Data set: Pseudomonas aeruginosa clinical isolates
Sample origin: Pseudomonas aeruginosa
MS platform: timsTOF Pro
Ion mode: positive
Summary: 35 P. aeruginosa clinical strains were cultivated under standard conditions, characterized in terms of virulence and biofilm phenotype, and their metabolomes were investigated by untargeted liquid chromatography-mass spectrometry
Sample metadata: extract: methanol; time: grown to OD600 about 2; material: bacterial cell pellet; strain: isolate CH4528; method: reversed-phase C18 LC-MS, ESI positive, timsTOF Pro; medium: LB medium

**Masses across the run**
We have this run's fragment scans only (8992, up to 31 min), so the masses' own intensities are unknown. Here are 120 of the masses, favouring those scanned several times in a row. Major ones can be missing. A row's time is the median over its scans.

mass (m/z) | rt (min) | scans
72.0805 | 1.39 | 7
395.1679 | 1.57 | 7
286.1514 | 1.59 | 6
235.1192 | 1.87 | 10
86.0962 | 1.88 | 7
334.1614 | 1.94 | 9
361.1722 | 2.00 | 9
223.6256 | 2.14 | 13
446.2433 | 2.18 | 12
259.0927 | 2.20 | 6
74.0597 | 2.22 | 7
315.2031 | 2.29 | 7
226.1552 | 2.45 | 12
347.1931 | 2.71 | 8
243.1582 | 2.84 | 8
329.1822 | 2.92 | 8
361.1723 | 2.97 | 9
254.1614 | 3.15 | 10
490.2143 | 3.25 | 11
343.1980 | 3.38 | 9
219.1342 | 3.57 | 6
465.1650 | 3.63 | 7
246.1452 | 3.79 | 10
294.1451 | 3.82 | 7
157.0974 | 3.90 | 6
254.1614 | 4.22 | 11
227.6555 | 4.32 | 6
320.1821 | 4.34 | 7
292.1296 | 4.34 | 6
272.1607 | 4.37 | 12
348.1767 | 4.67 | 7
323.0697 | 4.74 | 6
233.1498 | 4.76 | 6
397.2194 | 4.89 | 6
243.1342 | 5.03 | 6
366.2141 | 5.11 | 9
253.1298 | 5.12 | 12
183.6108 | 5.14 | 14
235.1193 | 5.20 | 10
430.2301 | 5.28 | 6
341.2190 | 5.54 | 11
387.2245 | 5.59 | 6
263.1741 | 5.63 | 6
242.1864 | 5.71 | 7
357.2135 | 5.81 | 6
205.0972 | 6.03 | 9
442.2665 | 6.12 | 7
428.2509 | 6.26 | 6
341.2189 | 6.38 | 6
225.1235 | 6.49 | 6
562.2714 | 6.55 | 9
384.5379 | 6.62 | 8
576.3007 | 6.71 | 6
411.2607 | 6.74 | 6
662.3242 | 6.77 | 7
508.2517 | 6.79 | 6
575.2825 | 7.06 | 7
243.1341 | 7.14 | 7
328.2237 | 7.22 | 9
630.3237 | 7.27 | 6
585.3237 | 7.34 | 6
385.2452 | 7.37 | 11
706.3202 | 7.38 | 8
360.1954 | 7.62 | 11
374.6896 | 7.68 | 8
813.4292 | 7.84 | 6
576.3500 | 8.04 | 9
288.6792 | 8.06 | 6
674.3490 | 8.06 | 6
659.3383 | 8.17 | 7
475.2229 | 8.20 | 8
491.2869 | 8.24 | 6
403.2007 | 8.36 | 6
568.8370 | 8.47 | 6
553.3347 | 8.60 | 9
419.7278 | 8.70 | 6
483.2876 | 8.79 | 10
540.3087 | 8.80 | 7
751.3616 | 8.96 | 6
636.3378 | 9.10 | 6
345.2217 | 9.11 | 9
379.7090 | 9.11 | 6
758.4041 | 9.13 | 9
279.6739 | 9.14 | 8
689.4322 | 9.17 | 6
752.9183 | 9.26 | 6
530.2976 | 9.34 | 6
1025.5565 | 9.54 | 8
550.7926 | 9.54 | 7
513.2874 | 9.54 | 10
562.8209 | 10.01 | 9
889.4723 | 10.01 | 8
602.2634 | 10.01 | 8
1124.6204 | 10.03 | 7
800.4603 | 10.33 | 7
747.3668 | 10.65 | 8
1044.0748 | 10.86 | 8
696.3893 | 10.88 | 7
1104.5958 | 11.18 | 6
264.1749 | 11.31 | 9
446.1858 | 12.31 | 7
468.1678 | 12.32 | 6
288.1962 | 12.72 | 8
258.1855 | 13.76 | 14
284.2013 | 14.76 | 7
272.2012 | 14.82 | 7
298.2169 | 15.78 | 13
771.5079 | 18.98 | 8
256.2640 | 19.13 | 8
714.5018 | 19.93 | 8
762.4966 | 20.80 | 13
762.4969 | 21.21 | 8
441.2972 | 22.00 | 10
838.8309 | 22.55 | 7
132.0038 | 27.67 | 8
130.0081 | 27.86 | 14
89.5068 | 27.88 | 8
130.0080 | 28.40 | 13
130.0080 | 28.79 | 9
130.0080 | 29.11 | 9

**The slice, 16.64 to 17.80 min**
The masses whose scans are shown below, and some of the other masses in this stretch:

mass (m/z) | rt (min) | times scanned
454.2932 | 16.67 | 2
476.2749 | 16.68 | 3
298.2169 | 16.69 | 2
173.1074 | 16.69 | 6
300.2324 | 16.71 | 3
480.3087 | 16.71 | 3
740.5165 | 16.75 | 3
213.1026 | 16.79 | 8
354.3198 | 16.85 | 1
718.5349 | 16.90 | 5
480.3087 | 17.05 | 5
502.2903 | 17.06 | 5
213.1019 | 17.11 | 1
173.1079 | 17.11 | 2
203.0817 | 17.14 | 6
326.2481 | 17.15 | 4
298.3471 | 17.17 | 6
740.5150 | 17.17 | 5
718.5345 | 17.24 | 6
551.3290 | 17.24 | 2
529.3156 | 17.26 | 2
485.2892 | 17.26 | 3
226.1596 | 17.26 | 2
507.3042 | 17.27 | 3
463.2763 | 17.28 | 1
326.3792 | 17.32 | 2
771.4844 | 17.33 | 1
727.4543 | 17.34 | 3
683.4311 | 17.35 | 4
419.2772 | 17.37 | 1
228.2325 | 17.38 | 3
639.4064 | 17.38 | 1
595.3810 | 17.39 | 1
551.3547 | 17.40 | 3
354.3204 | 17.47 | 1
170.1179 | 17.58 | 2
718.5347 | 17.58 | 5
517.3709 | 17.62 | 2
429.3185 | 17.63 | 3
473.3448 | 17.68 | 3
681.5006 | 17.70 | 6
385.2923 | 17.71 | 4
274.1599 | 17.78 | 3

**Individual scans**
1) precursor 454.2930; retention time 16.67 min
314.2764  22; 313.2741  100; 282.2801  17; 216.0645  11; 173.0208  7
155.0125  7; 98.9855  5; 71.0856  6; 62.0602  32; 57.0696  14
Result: Lipid: LPE 16:0 (C21H44NO7P, [M+H]+).
Annotated peaks:
  57.0696 C4H9+
  62.0602 C2H8NO+
  71.0856 C5H11+
  173.0208 C3H10O6P+
  282.2801 C18H36NO+
  313.2741 C19H37O3+

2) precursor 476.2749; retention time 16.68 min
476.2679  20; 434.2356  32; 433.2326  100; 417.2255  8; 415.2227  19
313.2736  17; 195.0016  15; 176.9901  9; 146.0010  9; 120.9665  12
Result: Appears at about the same time as scan 1, and together they fit one molecule, C21H44NO7P, as [M+H]+ there and [M+Na]+ here. A weak lead: LPE 16:0, C21H44NO7P, [M+Na]+. (p = 0.59).
Annotated peaks:
  146.0010 C4H5NO3P+
  313.2736 C19H37O3+
  415.2227 C19H37NaO6P+ (loss of C2H7NO)
  433.2326 C19H39NaO7P+ (loss of C2H5N)

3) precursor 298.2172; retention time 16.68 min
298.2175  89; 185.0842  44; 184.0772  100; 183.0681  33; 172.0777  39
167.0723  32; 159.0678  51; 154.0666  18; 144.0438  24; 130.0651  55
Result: By mass alone: 130.0651 C9H8N+. Possible markers: 130.0651 (indole methylene).

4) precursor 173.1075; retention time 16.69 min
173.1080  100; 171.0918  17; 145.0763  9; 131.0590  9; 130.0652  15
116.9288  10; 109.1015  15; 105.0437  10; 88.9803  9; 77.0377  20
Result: Best ion formula, uncertain: C11H13N2+.

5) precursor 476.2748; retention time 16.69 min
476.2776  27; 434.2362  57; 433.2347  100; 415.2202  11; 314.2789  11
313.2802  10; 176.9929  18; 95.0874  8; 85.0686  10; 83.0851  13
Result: Comes out with scan 1, and together they fit one molecule, C21H44NO7P, as [M+H]+ there and [M+Na]+ here. A weak lead: LPE 16:0, C21H44NO7P, [M+Na]+. A better scan would help confirm this. (p = 0.69).
Annotated peaks:
  83.0851 C6H11+
  176.9929 C3H7NaO5P+
  433.2347 C19H39NaO7P+ (loss of C2H5N)
  476.2776 C21H44NNaO7P+ (precursor)

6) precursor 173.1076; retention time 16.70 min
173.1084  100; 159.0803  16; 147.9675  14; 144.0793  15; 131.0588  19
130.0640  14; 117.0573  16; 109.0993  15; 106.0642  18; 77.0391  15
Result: Ion formula C11H13N2+; adduct and structure open. A better scan would help confirm this.

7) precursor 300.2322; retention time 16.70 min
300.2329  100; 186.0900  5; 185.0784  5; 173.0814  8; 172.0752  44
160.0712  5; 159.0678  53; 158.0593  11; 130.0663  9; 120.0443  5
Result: Best ion formula, uncertain: C20H30NO+. (p = 0.90). Likely class: Quinolines and derivatives. A better scan would help confirm this.
Annotated peaks:
  120.0443 C7H6NO+
  158.0593 C10H8NO+
  159.0678 C10H9NO+•
  172.0752 C11H10NO+
  300.2329 C20H30NO+ (precursor)
Possible structures for C20H29NO [M+H]+ (probability):
  2-Undecyl-4(1H)-quinolinone, CCCCCCCCCCCc1cc(=O)c2ccccc2[nH]1 (0.27)
  1-methyl-2-n-decylquinolin-4(1h)-one, CCCCCCCCCCc1cc(=O)c2ccccc2n1C (0.06)
  not listed (0.67)

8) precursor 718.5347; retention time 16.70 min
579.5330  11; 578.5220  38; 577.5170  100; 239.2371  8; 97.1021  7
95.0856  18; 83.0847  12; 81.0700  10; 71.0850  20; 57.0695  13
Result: Neutral losses: C2H8NO4P to 577.5170. By mass alone: 95.0856 C7H11+, 81.0700 C6H9+, 71.0850 C5H11+, 57.0695 C4H9+.

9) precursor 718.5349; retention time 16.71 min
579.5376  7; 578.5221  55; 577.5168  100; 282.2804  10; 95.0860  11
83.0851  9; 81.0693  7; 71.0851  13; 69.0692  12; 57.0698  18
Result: Neutral losses: C2H8NO4P to 577.5168. By mass alone: 95.0860 C7H11+, 83.0851 C6H11+, 71.0851 C5H11+, 57.0698 C4H9+.

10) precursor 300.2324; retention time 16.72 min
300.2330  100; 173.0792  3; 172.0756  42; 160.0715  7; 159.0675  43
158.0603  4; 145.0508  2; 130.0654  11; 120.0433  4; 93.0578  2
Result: [M+H]+ of C20H29NO; a weak lead is 2-Undecyl-4(1H)-quinolinone, CCCCCCCCCCCc1cc(=O)c2ccccc2[nH]1 or something close to it. (p = 0.57). Likely class: Quinolines and derivatives.
Annotated peaks:
  130.0654 C9H8N+
  158.0603 C10H8NO+
  159.0675 C10H9NO+•
  172.0756 C11H10NO+
  300.2330 C20H30NO+ (precursor)

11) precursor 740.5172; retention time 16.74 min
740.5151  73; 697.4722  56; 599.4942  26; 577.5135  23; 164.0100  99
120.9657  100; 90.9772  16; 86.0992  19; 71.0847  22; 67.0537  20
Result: No confident match or formula.

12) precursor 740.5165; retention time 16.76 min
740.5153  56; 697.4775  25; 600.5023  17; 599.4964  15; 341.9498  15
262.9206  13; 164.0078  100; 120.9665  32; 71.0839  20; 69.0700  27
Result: Neutral losses: C2H8NO4P to 599.4964. By mass alone: 69.0700 C5H9+.

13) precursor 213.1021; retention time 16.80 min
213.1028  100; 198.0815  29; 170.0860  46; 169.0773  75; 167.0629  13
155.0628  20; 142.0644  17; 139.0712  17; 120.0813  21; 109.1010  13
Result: Ion formula C13H13N2O+; adduct and structure open. A better scan would help confirm this.

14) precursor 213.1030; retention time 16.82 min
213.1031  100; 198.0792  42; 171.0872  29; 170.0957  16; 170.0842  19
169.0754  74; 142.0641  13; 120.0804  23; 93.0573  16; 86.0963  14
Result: Likely formula C13H12N2O ([M+H]+, ion C13H13N2O+). (p = 0.86).
Annotated peaks:
  93.0573 C6H7N+•
  120.0804 C8H10N+ (loss of C5H3NO)
  169.0754 C11H9N2+ (loss of C2H4O)
  170.0842 C11H10N2+•
  170.0957 C12H12N+ (loss of HNCO)
  198.0792 C12H10N2O+•
  213.1031 C13H13N2O+ (precursor)
Possible structures for C13H12N2O [M+H]+ (probability):
  Harmine, COc1ccc2c(c1)[nH]c1c(C)nccc12 (0.29)
  6-Methoxyharman, COc1ccc2[nH]c3c(C)nccc3c2c1 (0.09)
  7-methoxy-1-methyl-2H-pyrido[3,4-b]indole, COc1ccc2c3cc[nH]c(C)c-3nc2c1 (0.03)
  not listed (0.59)

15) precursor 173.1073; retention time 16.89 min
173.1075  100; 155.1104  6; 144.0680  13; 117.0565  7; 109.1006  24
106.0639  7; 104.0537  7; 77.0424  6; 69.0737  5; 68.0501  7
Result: Best ion formula, uncertain: C11H13N2+.

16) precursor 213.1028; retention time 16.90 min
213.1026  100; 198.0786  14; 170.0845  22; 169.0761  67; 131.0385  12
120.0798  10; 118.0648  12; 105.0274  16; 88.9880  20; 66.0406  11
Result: [M+H]+ of C13H12N2O; a weak lead is Harmine, COc1ccc2c(c1)[nH]c1c(C)nccc12 or something close to it. (p = 0.60).
Annotated peaks:
  118.0648 C8H8N+ (loss of C5H5NO)
  169.0761 C11H9N2+ (loss of C2H4O)
  170.0845 C11H10N2+•
  198.0786 C12H10N2O+•
  213.1026 C13H13N2O+ (precursor)
Possible structures for C13H12N2O [M+H]+ (probability):
  Harmine, COc1ccc2c(c1)[nH]c1c(C)nccc12 (0.39)
  6-Methoxyharman, COc1ccc2[nH]c3c(C)nccc3c2c1 (0.11)
  not listed (0.50)

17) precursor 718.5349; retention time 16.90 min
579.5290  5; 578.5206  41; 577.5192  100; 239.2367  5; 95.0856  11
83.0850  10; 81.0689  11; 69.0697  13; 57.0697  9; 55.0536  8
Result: By mass alone: 95.0856 C7H11+, 83.0850 C6H11+, 69.0697 C5H9+, 57.0697 C4H9+.

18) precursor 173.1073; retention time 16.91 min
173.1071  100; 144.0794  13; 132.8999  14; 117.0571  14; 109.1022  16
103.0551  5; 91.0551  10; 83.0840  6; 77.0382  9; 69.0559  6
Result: Best ion formula, uncertain: C11H13N2+.

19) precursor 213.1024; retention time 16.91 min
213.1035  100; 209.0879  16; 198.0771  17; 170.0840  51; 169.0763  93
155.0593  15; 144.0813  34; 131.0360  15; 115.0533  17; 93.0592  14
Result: [M+H]+ of C13H12N2O; a weak lead is Harmine, COc1ccc2c(c1)[nH]c1c(C)nccc12 or something close to it. A better scan would help confirm this. (p = 0.55).
Annotated peaks:
  131.0360 C8H5NO+•
  144.0813 C10H10N+ (loss of C3H3NO)
  169.0763 C11H9N2+ (loss of C2H4O)
  170.0840 C11H10N2+•
  213.1035 C13H13N2O+ (precursor)
Possible structures for C13H12N2O [M+H]+ (probability):
  Harmine, COc1ccc2c(c1)[nH]c1c(C)nccc12 (0.35)
  6-Methoxyharman, COc1ccc2[nH]c3c(C)nccc3c2c1 (0.12)
  7-methoxy-1-methyl-2H-pyrido[3,4-b]indole, COc1ccc2c3cc[nH]c(C)c-3nc2c1 (0.04)
  not listed (0.49)

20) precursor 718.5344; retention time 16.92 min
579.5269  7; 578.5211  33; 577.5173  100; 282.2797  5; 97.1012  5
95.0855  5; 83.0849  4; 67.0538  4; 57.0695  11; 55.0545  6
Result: Neutral losses: C2H8NO4P to 577.5173. By mass alone: 97.1012 C7H13+, 57.0695 C4H9+, 55.0545 C4H7+.

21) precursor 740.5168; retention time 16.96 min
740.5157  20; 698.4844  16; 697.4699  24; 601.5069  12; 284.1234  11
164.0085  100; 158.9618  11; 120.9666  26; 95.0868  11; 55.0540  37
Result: A weak lead: PE 34:1, C39H76NO8P, [M+Na]+. A better scan would help confirm this. (p = 0.69).
Annotated peaks:
  55.0540 C4H7+
  164.0085 C2H8NNaO4P+
  740.5157 C39H76NNaO8P+ (precursor)

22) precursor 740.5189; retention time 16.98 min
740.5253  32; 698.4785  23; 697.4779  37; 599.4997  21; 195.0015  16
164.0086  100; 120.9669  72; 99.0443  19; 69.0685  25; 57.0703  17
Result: Probably PE 34:1, C39H76NO8P, as [M+Na]+.

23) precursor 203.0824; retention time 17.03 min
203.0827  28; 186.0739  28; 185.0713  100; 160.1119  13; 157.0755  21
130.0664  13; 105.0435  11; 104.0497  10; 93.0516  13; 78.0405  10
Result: [M+H]+ of C11H10N2O2, probably Vasicinone, O=c1c2ccccc2nc2n1CCC2O. A better scan would help confirm this. (p = 0.79).
Annotated peaks:
  104.0497 C7H6N+ (loss of C4H5NO2)
  157.0755 C10H9N2+ (loss of CH2O2)
  185.0713 C11H9N2O+ (loss of H2O)
  203.0827 C11H11N2O2+ (precursor)
Possible structures for C11H10N2O2 [M+H]+ (probability):
  Vasicinone, O=c1c2ccccc2nc2n1CCC2O (0.79)
  not listed (0.21)

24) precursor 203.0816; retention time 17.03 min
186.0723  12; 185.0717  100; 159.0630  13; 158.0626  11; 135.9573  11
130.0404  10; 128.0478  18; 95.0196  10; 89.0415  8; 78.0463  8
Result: [M+H]+ of C11H10N2O2, probably Vasicinone, O=c1c2ccccc2nc2n1CCC2O. (p = 0.71).
Annotated peaks:
  185.0717 C11H9N2O+ (loss of H2O)
Possible structures for C11H10N2O2 [M+H]+ (probability):
  Vasicinone, O=c1c2ccccc2nc2n1CCC2O (0.71)
  not listed (0.29)

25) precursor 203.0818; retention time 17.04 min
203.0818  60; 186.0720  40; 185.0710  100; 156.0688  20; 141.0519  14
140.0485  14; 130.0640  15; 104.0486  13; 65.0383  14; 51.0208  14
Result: Tentatively Vasicinone, O=c1c2ccccc2nc2n1CCC2O (C11H10N2O2, [M+H]+). (p = 0.67).
Annotated peaks:
  65.0383 C5H5+
  156.0688 C10H8N2+•
  185.0710 C11H9N2O+ (loss of H2O)
  203.0818 C11H11N2O2+ (precursor)
Possible structures for C11H10N2O2 [M+H]+ (probability):
  Vasicinone, O=c1c2ccccc2nc2n1CCC2O (0.67)
  not listed (0.33)

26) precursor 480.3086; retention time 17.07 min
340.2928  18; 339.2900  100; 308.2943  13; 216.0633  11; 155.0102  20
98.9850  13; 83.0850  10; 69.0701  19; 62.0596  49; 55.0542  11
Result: Fragments are those of a lysophosphatidylethanolamine. Mass fits LPE 18:1, C23H46NO7P, as [M+H]+. Double-bond position and branching are not determined.
Annotated peaks:
  55.0542 C4H7+
  62.0596 C2H8NO+
  69.0701 C5H9+
  83.0850 C6H11+
  98.9850 H4O4P+
  155.0102 C3H8O5P+
  216.0633 C5H15NO6P+
  308.2943 C20H38NO+
  339.2900 C21H39O3+

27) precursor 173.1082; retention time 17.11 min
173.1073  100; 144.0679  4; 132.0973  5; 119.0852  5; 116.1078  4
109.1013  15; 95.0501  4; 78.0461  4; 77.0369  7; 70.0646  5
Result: Best ion formula, uncertain: C11H13N2+. A better scan would help confirm this.

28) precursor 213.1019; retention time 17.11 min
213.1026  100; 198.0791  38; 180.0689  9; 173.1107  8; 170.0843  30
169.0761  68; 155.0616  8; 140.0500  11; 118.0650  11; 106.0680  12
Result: [M+H]+ of C13H12N2O, probably Harmine, COc1ccc2c(c1)[nH]c1c(C)nccc12. (p = 0.82). Likely class: Harmala alkaloids.
Annotated peaks:
  118.0650 C8H8N+ (loss of C5H5NO)
  140.0500 C10H6N+ (loss of C3H7NO)
  169.0761 C11H9N2+ (loss of C2H4O)
  170.0843 C11H10N2+•
  180.0689 C12H8N2+•
  198.0791 C12H10N2O+•
  213.1026 C13H13N2O+ (precursor)
Possible structures for C13H12N2O [M+H]+ (probability):
  Harmine, COc1ccc2c(c1)[nH]c1c(C)nccc12 (0.82)
  not listed (0.18)

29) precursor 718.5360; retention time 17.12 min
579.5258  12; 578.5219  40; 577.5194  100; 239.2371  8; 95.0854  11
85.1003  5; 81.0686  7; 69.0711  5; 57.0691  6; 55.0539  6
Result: [M+H]+ of PE 34:1, C39H76NO8P (rule-based lipid annotation).
Annotated peaks:
  55.0539 C4H7+
  57.0691 C4H9+
  85.1003 C6H13+
  95.0854 C7H11+
  239.2371 C16H31O+
  577.5194 C37H69O4+

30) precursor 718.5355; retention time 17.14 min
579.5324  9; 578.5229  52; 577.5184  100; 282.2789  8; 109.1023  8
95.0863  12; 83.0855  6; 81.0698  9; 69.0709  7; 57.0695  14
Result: Fragments are those of a phosphatidylethanolamine. Mass fits PE 34:1, C39H76NO8P, as [M+H]+. Sum composition; the individual chains are not resolved.
Annotated peaks:
  57.0695 C4H9+
  69.0709 C5H9+
  81.0698 C6H9+
  83.0855 C6H11+
  95.0863 C7H11+
  109.1023 C8H13+
  282.2789 C18H36NO+
  577.5184 C37H69O4+

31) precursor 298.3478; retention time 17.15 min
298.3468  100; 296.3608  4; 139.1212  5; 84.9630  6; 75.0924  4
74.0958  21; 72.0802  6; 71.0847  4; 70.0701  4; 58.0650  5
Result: Ion formula C20H44N+; adduct and structure open. (p = 0.94). Likely class: Organonitrogen compounds.
Annotated peaks:
  58.0650 C3H8N+
  71.0847 C5H11+
  72.0802 C4H10N+
  74.0958 C4H12N+
  298.3468 C20H44N+ (precursor)

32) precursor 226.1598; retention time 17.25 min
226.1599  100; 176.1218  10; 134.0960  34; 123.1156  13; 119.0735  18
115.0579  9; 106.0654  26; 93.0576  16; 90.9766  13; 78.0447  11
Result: Ion formula C16H20N+; adduct and structure open. (p = 0.93).
Annotated peaks:
  93.0576 C6H7N+•
  106.0654 C7H8N+
  119.0735 C8H9N+•
  134.0960 C9H12N+ (loss of C7H8)
  226.1599 C16H20N+ (precursor)

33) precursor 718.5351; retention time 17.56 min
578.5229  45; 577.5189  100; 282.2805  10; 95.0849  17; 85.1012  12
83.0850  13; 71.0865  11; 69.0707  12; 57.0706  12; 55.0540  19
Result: PE 34:1, C39H76NO8P, [M+H]+; phosphatidylethanolamine by its class-specific fragments.
Annotated peaks:
  55.0540 C4H7+
  57.0706 C4H9+
  69.0707 C5H9+
  71.0865 C5H11+
  83.0850 C6H11+
  85.1012 C6H13+
  95.0849 C7H11+
  282.2805 C18H36NO+
  577.5189 C37H69O4+

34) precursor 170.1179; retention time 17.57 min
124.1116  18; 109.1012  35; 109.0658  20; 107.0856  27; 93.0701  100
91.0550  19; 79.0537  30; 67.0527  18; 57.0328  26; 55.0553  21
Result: Ion formula C9H16NO2+; adduct and structure open. (p = 0.99).
Annotated peaks:
  55.0553 C4H7+
  57.0328 C3H5O+
  79.0537 C6H7+ (loss of C3H9NO2)
  91.0550 C7H7+
  93.0701 C7H9+ (loss of C2H7NO2)
  107.0856 C8H11+ (loss of CH5NO2)
  109.0658 C7H9O+ (loss of C2H7NO)
  109.1012 C8H13+ (loss of CH3NO2)
  124.1116 C8H14N+ (loss of CH2O2)

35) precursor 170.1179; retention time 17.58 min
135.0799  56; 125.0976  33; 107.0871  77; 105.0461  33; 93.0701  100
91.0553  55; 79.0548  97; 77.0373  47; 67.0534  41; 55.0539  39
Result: Ion formula C9H16NO2+; adduct and structure open. (p = 1.00).
Annotated peaks:
  55.0539 C4H7+
  67.0534 C5H7+
  79.0548 C6H7+ (loss of C3H9NO2)
  91.0553 C7H7+
  93.0701 C7H9+ (loss of C2H7NO2)
  135.0799 C9H11O+ (loss of H2O + NH3)

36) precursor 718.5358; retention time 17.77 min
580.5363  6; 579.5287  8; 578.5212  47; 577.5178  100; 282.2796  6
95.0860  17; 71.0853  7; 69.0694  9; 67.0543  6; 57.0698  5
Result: Level 3: PE 34:1 | C39H76NO8P | [M+H]+. Sum composition; the individual chains are not resolved.
Annotated peaks:
  57.0698 C4H9+
  67.0543 C5H7+
  69.0694 C5H9+
  71.0853 C5H11+
  95.0860 C7H11+
  282.2796 C18H36NO+
  577.5178 C37H69O4+

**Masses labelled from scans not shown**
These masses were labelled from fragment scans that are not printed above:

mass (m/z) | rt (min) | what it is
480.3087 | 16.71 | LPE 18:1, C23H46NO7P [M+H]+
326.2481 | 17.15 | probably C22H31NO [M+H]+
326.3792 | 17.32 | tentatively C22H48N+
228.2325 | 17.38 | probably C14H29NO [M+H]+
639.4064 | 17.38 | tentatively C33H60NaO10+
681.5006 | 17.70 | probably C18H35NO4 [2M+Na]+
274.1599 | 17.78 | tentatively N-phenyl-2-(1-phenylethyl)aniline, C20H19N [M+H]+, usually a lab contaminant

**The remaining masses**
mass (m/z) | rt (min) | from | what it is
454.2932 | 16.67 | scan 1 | LPE 16:0, C21H44NO7P [M+H]+
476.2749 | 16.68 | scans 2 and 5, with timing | probably [M+Na]+ of the molecule that gives 454.2932 (LPE 16:0)
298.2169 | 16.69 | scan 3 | unlabelled
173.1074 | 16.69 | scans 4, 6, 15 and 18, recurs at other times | tentatively C11H13N2+ (perhaps background, or a peak's tail)
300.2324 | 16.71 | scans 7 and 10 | tentatively 2-Undecyl-4(1H)-quinolinone or an isomer, C20H29NO [M+H]+
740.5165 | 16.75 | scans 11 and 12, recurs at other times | unlabelled (perhaps background, or a peak's tail)
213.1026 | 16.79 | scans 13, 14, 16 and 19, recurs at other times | tentatively Harmine or an isomer, C13H12N2O [M+H]+ (perhaps background, or a peak's tail)
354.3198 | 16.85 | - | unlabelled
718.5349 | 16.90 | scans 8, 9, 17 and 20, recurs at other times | unlabelled (perhaps background, or a peak's tail)
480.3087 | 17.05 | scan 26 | LPE 18:1, C23H46NO7P [M+H]+
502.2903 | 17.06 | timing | probably [M+Na]+ of the molecule that gives 480.3087 (LPE 18:1)
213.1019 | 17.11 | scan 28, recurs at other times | likely Harmine, C13H12N2O [M+H]+ (perhaps background, or a peak's tail)
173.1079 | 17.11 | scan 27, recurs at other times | tentatively C11H13N2+ (perhaps background, or a peak's tail)
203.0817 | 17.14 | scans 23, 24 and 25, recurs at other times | likely Vasicinone, C11H10N2O2 [M+H]+ (perhaps background, or a peak's tail)
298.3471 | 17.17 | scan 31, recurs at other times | C20H44N+ (perhaps background, or a peak's tail)
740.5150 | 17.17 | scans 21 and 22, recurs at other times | likely PE 34:1, C39H76NO8P [M+Na]+ (perhaps background, or a peak's tail)
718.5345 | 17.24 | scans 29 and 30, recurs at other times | PE 34:1, C39H76NO8P [M+H]+ (perhaps background, or a peak's tail)
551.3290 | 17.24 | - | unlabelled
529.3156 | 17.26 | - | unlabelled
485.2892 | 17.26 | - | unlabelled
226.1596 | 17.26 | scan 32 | C16H20N+
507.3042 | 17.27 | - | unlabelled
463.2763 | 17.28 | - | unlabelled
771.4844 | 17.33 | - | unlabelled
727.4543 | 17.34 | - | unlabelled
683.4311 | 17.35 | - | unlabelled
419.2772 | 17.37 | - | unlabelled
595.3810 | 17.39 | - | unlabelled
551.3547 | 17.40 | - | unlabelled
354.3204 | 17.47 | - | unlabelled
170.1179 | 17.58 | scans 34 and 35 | C9H16NO2+
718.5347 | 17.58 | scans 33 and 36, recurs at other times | PE 34:1, C39H76NO8P [M+H]+ (perhaps background, or a peak's tail)
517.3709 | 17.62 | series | probably a PEG-type polymer or detergent, one of a series with steps of C2H4O
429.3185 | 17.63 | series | probably a PEG-type polymer or detergent, one of a series with steps of C2H4O
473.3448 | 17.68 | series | probably a PEG-type polymer or detergent, one of a series with steps of C2H4O
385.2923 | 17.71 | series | probably a PEG-type polymer or detergent, one of a series with steps of C2H4O

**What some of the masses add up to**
- At 16.67 min, 2 masses probably come from one molecule, LPE 16:0 (C21H44NO7P): 454.2932 [M+H]+ and 476.2749 [M+Na]+.
- At 17.05 min, 2 masses probably come from one molecule, LPE 18:1 (C23H46NO7P): 480.3087 [M+H]+ and 502.2903 [M+Na]+.